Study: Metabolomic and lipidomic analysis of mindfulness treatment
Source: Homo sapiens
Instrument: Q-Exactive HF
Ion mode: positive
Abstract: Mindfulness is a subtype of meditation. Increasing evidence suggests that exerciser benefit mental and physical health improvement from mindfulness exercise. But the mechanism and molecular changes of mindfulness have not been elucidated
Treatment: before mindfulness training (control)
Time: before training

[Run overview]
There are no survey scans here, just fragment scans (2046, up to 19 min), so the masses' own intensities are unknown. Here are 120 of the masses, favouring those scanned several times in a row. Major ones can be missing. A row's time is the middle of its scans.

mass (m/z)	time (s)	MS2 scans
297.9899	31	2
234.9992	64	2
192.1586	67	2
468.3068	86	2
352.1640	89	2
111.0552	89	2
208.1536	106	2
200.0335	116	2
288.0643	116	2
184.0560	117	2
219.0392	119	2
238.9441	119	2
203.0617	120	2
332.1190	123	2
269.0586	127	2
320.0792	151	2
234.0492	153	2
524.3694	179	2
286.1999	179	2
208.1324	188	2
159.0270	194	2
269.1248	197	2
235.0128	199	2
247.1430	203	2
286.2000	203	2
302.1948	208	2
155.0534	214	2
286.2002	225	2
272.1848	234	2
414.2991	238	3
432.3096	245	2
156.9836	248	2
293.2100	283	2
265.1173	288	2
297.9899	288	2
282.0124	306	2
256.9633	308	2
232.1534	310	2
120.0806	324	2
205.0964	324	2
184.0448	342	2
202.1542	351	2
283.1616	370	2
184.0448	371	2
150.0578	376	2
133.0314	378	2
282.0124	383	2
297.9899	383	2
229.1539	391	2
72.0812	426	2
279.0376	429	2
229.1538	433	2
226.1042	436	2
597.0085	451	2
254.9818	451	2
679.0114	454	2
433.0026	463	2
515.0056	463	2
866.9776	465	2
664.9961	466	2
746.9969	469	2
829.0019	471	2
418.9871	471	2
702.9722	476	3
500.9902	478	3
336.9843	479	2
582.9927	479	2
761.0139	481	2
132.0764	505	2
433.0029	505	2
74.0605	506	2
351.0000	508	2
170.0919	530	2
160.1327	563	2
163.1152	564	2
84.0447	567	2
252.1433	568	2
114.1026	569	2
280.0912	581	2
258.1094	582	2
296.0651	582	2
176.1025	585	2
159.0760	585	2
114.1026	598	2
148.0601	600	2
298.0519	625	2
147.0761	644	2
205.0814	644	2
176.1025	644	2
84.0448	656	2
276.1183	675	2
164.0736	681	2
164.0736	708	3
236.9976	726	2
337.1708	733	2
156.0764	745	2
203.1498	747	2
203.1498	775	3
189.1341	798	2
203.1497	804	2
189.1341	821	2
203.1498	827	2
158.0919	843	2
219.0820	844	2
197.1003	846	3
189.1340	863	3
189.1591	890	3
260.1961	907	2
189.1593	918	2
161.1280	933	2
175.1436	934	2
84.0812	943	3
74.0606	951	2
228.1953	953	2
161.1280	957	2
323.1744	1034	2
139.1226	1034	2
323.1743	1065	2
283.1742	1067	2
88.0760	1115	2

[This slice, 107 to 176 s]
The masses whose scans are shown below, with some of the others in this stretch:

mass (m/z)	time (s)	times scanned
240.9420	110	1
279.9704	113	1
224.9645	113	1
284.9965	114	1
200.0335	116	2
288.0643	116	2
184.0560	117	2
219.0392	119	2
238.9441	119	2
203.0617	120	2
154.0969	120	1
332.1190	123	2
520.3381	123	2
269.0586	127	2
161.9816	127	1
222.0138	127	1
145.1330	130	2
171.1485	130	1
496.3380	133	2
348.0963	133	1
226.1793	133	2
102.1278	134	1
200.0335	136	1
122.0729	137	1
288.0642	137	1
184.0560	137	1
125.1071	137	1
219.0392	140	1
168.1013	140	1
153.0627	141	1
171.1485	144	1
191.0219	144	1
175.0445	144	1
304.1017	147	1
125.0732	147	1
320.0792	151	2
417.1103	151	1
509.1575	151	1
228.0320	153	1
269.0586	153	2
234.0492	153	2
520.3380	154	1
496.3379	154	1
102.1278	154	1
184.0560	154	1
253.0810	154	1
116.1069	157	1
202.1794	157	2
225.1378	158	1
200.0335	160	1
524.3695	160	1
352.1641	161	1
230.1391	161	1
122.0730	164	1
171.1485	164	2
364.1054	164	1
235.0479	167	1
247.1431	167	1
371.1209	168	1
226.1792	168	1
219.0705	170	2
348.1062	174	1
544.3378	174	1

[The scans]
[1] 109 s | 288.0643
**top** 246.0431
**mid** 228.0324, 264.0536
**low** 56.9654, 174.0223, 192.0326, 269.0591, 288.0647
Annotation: Ranked ion formulas (unconfirmed): C10H14N3O5S+, score 0.61. Top candidate: [M+H]+ of C10H13N3O5S. Assuming C10H14N3O5S+: fragment formulas: 246.0431 C9H12NO5S+, 228.0324 C9H10NO4S+. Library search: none.

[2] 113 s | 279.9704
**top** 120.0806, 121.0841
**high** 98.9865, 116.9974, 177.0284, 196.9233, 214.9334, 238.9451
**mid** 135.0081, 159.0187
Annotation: No confident formula. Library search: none.

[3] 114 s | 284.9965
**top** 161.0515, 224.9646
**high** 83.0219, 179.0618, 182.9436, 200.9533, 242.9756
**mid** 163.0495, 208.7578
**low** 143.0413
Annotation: Ranked ion formulas (unconfirmed): C10H6FN2O5S+, score 0.71. Top candidate: [M+H]+ of C10H5FN2O5S. Assuming C10H6FN2O5S+: fragment formulas: 242.9756 C9H4FO5S+, 161.0515 C9H6FN2+. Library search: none.

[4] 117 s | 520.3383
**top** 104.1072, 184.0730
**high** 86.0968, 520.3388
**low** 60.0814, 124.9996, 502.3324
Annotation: lysophosphatidylcholine; LPC 18:2; C26H50NO7P; [M+H]+. The chain is known only by its carbons and double bonds.
Peak assignments: 60.0814 C3H10N+ | 86.0968 C5H12N+ | 104.1072 C5H14NO+ | 124.9996 C2H6O4P+ | 184.0730 C5H15NO4P+ | 520.3388 C26H51NO7P+ precursor

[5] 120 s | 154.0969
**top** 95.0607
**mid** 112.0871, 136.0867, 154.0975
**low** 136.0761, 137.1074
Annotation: [M+H]+ of C7H11N3O, probably N-Acetylhistamine, CC(=O)NCCc1c[nH]cn1.
Peak assignments: 95.0607 C5H7N2+ | 112.0871 C5H10N3+ | 136.0867 C7H10N3+ | 154.0975 C7H12N3O+ precursor
Candidates for C7H11N3O [M+H]+, with the chance of each: N-Acetylhistamine, CC(=O)NCCc1c[nH]cn1: 0.88 | other: 0.12

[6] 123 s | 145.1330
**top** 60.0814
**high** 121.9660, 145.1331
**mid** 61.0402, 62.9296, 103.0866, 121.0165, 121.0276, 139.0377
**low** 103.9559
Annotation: The ion is C7H17N2O+. Another ion of the same compound would help confirm this.
Peak assignments: 60.0814 C3H10N+ | 103.0866 C4H11N2O+ | 145.1331 C7H17N2O+ precursor

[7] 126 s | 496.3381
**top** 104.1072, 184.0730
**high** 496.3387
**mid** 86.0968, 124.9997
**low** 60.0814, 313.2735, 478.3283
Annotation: Level 3: LPC 16:0 | C24H50NO7P | [M+H]+.
Peak assignments: 60.0814 C3H10N+ | 86.0968 C5H12N+ | 104.1072 C5H14NO+ | 124.9997 C2H6O4P+ | 184.0730 C5H15NO4P+ | 478.3283 C24H49NO6P+ | 496.3387 C24H51NO7P+ precursor

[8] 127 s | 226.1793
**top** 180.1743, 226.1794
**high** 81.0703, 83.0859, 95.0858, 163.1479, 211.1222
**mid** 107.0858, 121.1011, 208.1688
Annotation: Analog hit: FA 13:1;O2 | [M+H-H2O]+ | delta -0.9840 | +HN -O. That gives C13H24NO2+. The link is tentative.
Peak assignments: 81.0703 C6H9+ | 83.0859 C6H11+ | 95.0858 C7H11+ | 107.0858 C8H11+ | 121.1011 C9H13+ | 163.1479 C12H19+ | 180.1743 C12H22N+ | 226.1794 C13H24NO2+ precursor

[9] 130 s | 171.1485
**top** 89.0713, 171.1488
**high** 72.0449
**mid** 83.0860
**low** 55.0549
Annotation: Likely formula C9H18N2O ([M+H]+, ion C9H19N2O+).
Peak assignments: 55.0549 C4H7+ | 72.0449 C3H6NO+ | 83.0860 C6H11+ | 89.0713 C3H9N2O+ | 171.1488 C9H19N2O+ precursor
Candidates for C9H18N2O [M+H]+, with the chance of each: 3-Cyclohexyl-1,1-dimethylurea, CN(C)C(=O)NC1CCCCC1: 0.28 | other: 0.72

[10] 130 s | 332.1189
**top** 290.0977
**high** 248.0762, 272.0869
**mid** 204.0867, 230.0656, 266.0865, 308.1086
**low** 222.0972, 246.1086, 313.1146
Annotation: No confident formula. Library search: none.

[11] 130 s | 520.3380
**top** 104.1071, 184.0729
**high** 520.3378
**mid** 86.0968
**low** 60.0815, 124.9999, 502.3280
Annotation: Fragments are those of a lysophosphatidylcholine. Mass fits LPC 18:2, C26H50NO7P, as [M+H]+. The chain is known only by its carbons and double bonds.
Peak assignments: 60.0815 C3H10N+ | 86.0968 C5H12N+ | 104.1071 C5H14NO+ | 124.9999 C2H6O4P+ | 184.0729 C5H15NO4P+ | 502.3280 C26H49NO6P+ | 520.3378 C26H51NO7P+ precursor

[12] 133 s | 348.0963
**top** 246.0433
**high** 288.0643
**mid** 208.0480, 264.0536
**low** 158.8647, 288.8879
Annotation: No confident formula. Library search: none.

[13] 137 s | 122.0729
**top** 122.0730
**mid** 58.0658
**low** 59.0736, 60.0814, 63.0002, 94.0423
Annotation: [M]+ of C5H13ClN; a weak lead is Chlormequat, C[N+](C)(C)CCCl or something close to it.
Peak assignments: 58.0658 C3H8N+ | 60.0814 C3H10N+ | 63.0002 C2H4Cl+ | 94.0423 C3H9ClN+ | 122.0730 C5H13ClN+ precursor
Candidates for C5H13ClN [M]+, with the chance of each: Chlormequat, C[N+](C)(C)CCCl: 0.35 | other: 0.65

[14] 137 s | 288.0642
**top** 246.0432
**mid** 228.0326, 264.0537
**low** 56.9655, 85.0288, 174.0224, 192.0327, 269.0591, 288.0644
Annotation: Ranked ion formulas (unconfirmed): C10H14N3O5S+, score 0.81. Top candidate: [M+H]+ of C10H13N3O5S. Assuming C10H14N3O5S+: fragments: 246.0432 C9H12NO5S+, 228.0326 C9H10NO4S+, 85.0288 C4H5O2+. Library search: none.

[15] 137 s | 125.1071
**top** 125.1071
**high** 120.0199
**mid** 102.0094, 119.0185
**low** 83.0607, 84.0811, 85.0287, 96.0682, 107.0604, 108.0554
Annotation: Mass differences fit C3H6 to 83.0607. Fragments with one fitting formula: 84.0811 C5H10N+, 83.0607 C4H7N2+. No confident formula. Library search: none.

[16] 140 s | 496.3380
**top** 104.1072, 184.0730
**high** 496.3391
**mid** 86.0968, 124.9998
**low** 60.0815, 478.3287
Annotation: Level 3: LPC 16:0 | C24H50NO7P | [M+H]+.
Peak assignments: 60.0815 C3H10N+ | 86.0968 C5H12N+ | 104.1072 C5H14NO+ | 124.9998 C2H6O4P+ | 184.0730 C5H15NO4P+ | 478.3287 C24H49NO6P+ | 496.3391 C24H51NO7P+ precursor

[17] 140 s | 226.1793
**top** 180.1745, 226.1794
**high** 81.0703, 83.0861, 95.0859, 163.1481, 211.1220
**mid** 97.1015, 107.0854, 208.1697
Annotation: The ion is C13H24NO2+.
Peak assignments: 81.0703 C6H9+ | 83.0861 C6H11+ | 95.0859 C7H11+ | 97.1015 C7H13+ | 107.0854 C8H11+ | 163.1481 C12H19+ | 180.1745 C12H22N+ | 208.1697 C13H22NO+ | 226.1794 C13H24NO2+ precursor
Candidates, with the chance of each: 13-amino-13-oxotridecanoic acid, NC(=O)CCCCCCCCCCCC(=O)O as [M+H-H2O]+ (in silico): 0.09 | azacyclotetradecane-2,14-dione, O=C1CCCCCCCCCCCC(=O)N1 as [M+H]+: 0.03 | 12-(methylamino)-12-oxododecanoic acid, CNC(=O)CCCCCCCCCCC(=O)O as [M+H-H2O]+: 0.03 | other: 0.85

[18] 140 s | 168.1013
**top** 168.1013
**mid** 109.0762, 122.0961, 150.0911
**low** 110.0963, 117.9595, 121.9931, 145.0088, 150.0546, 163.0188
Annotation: Mass differences fit H2O to 150.0911, CH2O2 to 122.0961. Fragments with one fitting formula: 122.0961 C8H12N+, 110.0963 C7H12N+, 109.0762 C6H9N2+. No confident formula. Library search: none.

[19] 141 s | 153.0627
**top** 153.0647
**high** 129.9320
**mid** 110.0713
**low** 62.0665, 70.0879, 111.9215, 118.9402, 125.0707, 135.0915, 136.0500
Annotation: No confident formula. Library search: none.

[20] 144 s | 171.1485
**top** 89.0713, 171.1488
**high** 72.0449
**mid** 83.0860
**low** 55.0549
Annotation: Likely formula C9H18N2O ([M+H]+, ion C9H19N2O+).
Peak assignments: 55.0549 C4H7+ | 72.0449 C3H6NO+ | 83.0860 C6H11+ | 89.0713 C3H9N2O+ | 171.1488 C9H19N2O+ precursor
Candidates for C9H18N2O [M+H]+, with the chance of each: 3-Cyclohexyl-1,1-dimethylurea, CN(C)C(=O)NC1CCCCC1: 0.28 | other: 0.72

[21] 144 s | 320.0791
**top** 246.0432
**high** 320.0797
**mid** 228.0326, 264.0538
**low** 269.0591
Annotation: Formula only (level 4): ion C12H18NO7S+; adduct uncertain.
Peak assignments: 228.0326 C9H10NO4S+ | 246.0432 C9H12NO5S+ | 264.0538 C9H14NO6S+ | 320.0797 C12H18NO7S+ precursor

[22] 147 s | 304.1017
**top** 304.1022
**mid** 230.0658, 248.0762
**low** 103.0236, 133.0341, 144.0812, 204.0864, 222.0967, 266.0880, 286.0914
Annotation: Tentative composition C12H18NO8+.
Peak assignments: 204.0864 C8H14NO5+ | 222.0967 C8H16NO6+ | 230.0658 C9H12NO6+ | 248.0762 C9H14NO7+ | 266.0880 C9H16NO8+ | 286.0914 C12H16NO7+ | 304.1022 C12H18NO8+ precursor

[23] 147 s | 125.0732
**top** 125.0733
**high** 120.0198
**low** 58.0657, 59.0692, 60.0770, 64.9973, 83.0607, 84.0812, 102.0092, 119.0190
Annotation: Fragments with one fitting formula: 83.0607 C4H7N2+, 58.0657 C3H8N+. No confident formula. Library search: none.

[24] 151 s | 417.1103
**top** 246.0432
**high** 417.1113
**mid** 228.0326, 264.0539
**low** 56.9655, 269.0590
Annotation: Ranked ion formulas (unconfirmed): C20H21N2O6S+, score 0.81; C23H18ClN4O2+, score 0.11. Top candidate: [M+H]+ of C20H20N2O6S. Assuming C20H21N2O6S+: peaks explained: 264.0539 C9H14NO6S+, 246.0432 C9H12NO5S+, 228.0326 C9H10NO4S+. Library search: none.

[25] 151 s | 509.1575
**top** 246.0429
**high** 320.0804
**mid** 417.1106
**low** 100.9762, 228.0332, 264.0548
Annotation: Ranked ion formulas (unconfirmed): C23H29N2O9S+, score 0.21. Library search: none.

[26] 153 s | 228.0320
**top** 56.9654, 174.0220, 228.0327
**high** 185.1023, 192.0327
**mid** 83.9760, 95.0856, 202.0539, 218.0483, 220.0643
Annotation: Probably not a sample metabolite as such: calcium adduct ion, CaC11H10NO2+.

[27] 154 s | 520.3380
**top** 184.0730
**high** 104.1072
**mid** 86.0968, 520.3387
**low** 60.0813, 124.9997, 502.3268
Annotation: Fragments are those of a lysophosphatidylcholine. Mass fits LPC 18:2, C26H50NO7P, as [M+H]+. The chain is known only by its carbons and double bonds.
Peak assignments: 60.0813 C3H10N+ | 86.0968 C5H12N+ | 104.1072 C5H14NO+ | 124.9997 C2H6O4P+ | 184.0730 C5H15NO4P+ | 520.3387 C26H51NO7P+ precursor

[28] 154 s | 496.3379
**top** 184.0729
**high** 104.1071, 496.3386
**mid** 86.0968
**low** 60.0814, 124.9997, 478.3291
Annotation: Lipid: LPC 16:0 (C24H50NO7P, [M+H]+).
Peak assignments: 60.0814 C3H10N+ | 86.0968 C5H12N+ | 104.1071 C5H14NO+ | 124.9997 C2H6O4P+ | 184.0729 C5H15NO4P+ | 478.3291 C24H49NO6P+ | 496.3386 C24H51NO7P+ precursor

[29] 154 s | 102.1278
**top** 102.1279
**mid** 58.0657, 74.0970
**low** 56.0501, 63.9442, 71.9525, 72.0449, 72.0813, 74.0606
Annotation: Likely formula C6H15N ([M+H]+, ion C6H16N+). Likely class: Organonitrogen compounds.
Peak assignments: 58.0657 C3H8N+ | 72.0813 C4H10N+ | 74.0970 C4H12N+ | 102.1279 C6H16N+ precursor
Candidates for C6H15N [M+H]+, with the chance of each: Triethylamine, CCN(CC)CC: 0.45 | other: 0.55

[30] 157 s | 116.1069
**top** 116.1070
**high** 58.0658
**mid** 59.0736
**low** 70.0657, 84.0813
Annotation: The ion is C6H14NO+.
Peak assignments: 58.0658 C3H8N+ | 70.0657 C4H8N+ | 84.0813 C5H10N+ | 116.1070 C6H14NO+ precursor
Candidates for C6H14NO [M]+, with the chance of each: Acetonyltrimethylammonium, CC(=O)C[N+](C)(C)C: 0.36 | 2-methoxyethenyl(trimethyl)azanium, COC=C[N+](C)(C)C: 0.04 | trimethyl(prop-2-enoxy)azanium, C=CCO[N+](C)(C)C: 0.03 | other: 0.57

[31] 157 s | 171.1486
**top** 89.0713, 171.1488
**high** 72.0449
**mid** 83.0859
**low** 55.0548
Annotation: Likely formula C9H18N2O ([M+H]+, ion C9H19N2O+).
Peak assignments: 55.0548 C4H7+ | 72.0449 C3H6NO+ | 83.0859 C6H11+ | 89.0713 C3H9N2O+ | 171.1488 C9H19N2O+ precursor
Candidates for C9H18N2O [M+H]+, with the chance of each: 3-Cyclohexyl-1,1-dimethylurea, CN(C)C(=O)NC1CCCCC1: 0.28 | other: 0.72

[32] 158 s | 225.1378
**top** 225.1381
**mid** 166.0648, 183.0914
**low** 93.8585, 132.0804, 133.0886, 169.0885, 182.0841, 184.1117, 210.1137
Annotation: Likely formula C15H16N2 ([M+H]+, ion C15H17N2+).
Peak assignments: 132.0804 C9H10N+ | 166.0648 C12H8N+ | 169.0885 C12H11N+• | 182.0841 C12H10N2+• | 183.0914 C12H11N2+ | 184.1117 C13H14N+ | 225.1381 C15H17N2+ precursor

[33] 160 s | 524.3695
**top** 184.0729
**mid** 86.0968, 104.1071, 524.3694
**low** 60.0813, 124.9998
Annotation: lysophosphatidylcholine; LPC 18:0; C26H54NO7P; [M+H]+.
Peak assignments: 86.0968 C5H12N+ | 104.1071 C5H14NO+ | 124.9998 C2H6O4P+ | 184.0729 C5H15NO4P+ | 524.3694 C26H55NO7P+ precursor

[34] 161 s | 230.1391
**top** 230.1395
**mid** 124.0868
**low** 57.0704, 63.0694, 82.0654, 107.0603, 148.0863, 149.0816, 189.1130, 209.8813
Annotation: The ion is C12H16N5+. Likely class: Diazines.
Peak assignments: 57.0704 C4H9+ | 82.0654 C5H8N+ | 107.0603 C6H7N2+ | 124.0868 C6H10N3+ | 148.0863 C8H10N3+ | 149.0816 C7H9N4+ | 189.1130 C10H13N4+ | 230.1395 C12H16N5+ precursor

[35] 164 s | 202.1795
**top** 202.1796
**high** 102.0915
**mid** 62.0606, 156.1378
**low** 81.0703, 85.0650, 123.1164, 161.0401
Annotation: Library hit: 4-Hydroxy-1-(2-hydroxyethyl)-2,2,6,6-tetramethylpiperidine; C11H23NO2; [M+H]+; OC1CC(C)(C)N(CCO)C(C)(C)C1.
Peak assignments: 62.0606 C2H8NO+ | 81.0703 C6H9+ | 85.0650 C5H9O+ | 102.0915 C5H12NO+ | 123.1164 C9H15+ | 202.1796 C11H24NO2+ precursor

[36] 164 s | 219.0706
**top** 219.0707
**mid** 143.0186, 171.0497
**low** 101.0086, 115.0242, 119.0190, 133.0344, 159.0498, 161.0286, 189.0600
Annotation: Mass differences fit CH2O to 189.0600, C2H4O2 to 159.0498. No confident formula. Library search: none.

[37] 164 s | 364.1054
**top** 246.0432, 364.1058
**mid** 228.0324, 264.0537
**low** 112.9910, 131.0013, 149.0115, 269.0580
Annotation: Likely formula C17H18ClN3O4 ([M+H]+, ion C17H19ClN3O4+).
Peak assignments: 131.0013 C4H4ClN2O+ | 228.0324 C12H7ClN3+ | 246.0432 C12H9ClN3O+ | 264.0537 C12H11ClN3O2+ | 364.1058 C17H19ClN3O4+ precursor
Candidates for C17H18ClN3O4 [M+H]+, with the chance of each: Cc1ccnc(N(C(=O)OC(C)(C)C)c2ccc(Cl)c(C(=O)O)c2)n1: 0.22 | CC(C)(C)OC(=O)Nc1cnc(-c2cccc(Cl)c2)n(CC=O)c1=O: 0.05 | other: 0.73

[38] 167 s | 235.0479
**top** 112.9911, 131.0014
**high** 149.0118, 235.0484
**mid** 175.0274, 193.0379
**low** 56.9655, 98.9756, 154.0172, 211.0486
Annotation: Probably not a sample metabolite as such: calcium adduct ion, CaC7H15O6+.

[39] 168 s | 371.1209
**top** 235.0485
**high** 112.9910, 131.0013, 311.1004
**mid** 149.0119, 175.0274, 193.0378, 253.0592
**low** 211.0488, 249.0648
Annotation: Probably not a sample metabolite as such: calcium adduct ion, CaC12H27O10+.

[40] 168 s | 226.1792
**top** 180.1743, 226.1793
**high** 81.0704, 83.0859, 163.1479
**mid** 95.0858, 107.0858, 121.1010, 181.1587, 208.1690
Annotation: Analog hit: FA 13:1;O2 | [M+H-H2O]+ | delta -0.9840 | +HN -O. Ion formula C13H24NO2+. The link is tentative.
Peak assignments: 81.0704 C6H9+ | 83.0859 C6H11+ | 95.0858 C7H11+ | 107.0858 C8H11+ | 121.1010 C9H13+ | 163.1479 C12H19+ | 180.1743 C12H22N+ | 181.1587 C12H21O+ | 226.1793 C13H24NO2+ precursor

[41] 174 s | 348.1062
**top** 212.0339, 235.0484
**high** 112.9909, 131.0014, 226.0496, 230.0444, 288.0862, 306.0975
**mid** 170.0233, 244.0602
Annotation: Mass differences fit C2H2O to 306.0975, C2H4O2 to 288.0862. No confident formula. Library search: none.

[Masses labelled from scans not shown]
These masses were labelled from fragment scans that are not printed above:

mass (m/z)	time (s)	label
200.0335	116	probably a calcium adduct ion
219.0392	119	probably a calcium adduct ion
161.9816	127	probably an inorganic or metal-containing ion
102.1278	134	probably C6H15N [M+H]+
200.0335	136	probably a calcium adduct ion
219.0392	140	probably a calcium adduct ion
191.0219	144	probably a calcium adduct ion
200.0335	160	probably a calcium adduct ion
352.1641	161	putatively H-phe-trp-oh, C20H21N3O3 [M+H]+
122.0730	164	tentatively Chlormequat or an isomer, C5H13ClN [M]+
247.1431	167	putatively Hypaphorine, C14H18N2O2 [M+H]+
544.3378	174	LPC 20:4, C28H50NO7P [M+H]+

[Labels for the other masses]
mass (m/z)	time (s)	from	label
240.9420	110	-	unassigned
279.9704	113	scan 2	unassigned
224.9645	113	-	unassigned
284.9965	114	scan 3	unassigned
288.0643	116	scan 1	unassigned
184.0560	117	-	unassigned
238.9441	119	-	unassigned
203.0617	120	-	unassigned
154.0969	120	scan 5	likely N-Acetylhistamine, C7H11N3O [M+H]+
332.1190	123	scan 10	unassigned
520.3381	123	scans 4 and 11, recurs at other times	LPC 18:2, C26H50NO7P [M+H]+ (perhaps background, or a peak's tail)
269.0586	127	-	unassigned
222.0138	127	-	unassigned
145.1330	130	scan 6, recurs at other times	probably C7H17N2O+ (perhaps background, or a peak's tail)
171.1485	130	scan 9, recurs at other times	probably C9H18N2O [M+H]+ (perhaps background, or a peak's tail)
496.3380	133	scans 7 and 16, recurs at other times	LPC 16:0, C24H50NO7P [M+H]+ (perhaps background, or a peak's tail)
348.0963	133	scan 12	unassigned
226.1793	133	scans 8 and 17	C13H24NO2+
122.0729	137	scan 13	tentatively Chlormequat or an isomer, C5H13ClN [M]+
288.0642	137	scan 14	unassigned
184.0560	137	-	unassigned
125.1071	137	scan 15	unassigned
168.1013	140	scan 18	unassigned
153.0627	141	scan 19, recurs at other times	unassigned (perhaps background, or a peak's tail)
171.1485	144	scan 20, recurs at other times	probably C9H18N2O [M+H]+ (perhaps background, or a peak's tail)
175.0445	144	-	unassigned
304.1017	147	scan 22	tentatively C12H18NO8+
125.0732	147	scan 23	unassigned
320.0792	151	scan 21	C12H18NO7S+
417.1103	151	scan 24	unassigned
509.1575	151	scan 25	unassigned
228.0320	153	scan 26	probably a calcium adduct ion
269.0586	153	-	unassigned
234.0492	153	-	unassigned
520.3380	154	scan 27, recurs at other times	LPC 18:2, C26H50NO7P [M+H]+ (perhaps background, or a peak's tail)
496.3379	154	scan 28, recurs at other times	LPC 16:0, C24H50NO7P [M+H]+ (perhaps background, or a peak's tail)
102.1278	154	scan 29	probably C6H15N [M+H]+
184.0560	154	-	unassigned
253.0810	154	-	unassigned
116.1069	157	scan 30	C6H14NO+
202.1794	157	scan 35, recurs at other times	putatively 4-Hydroxy-1-(2-hydroxyethyl)-2,2,6,6-tetramethylpiperidine, C11H23NO2 [M+H]+, usually a lab contaminant (perhaps background, or a peak's tail)
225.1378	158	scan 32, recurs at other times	probably C15H16N2 [M+H]+ (perhaps background, or a peak's tail)
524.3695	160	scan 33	LPC 18:0, C26H54NO7P [M+H]+
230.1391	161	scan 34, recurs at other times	C12H16N5+ (perhaps background, or a peak's tail)
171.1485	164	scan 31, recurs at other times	probably C9H18N2O [M+H]+ (perhaps background, or a peak's tail)
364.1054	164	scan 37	probably C17H18ClN3O4 [M+H]+
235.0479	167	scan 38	probably a calcium adduct ion
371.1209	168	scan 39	probably a calcium adduct ion
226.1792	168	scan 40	C13H24NO2+
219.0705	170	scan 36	unassigned
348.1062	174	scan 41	unassigned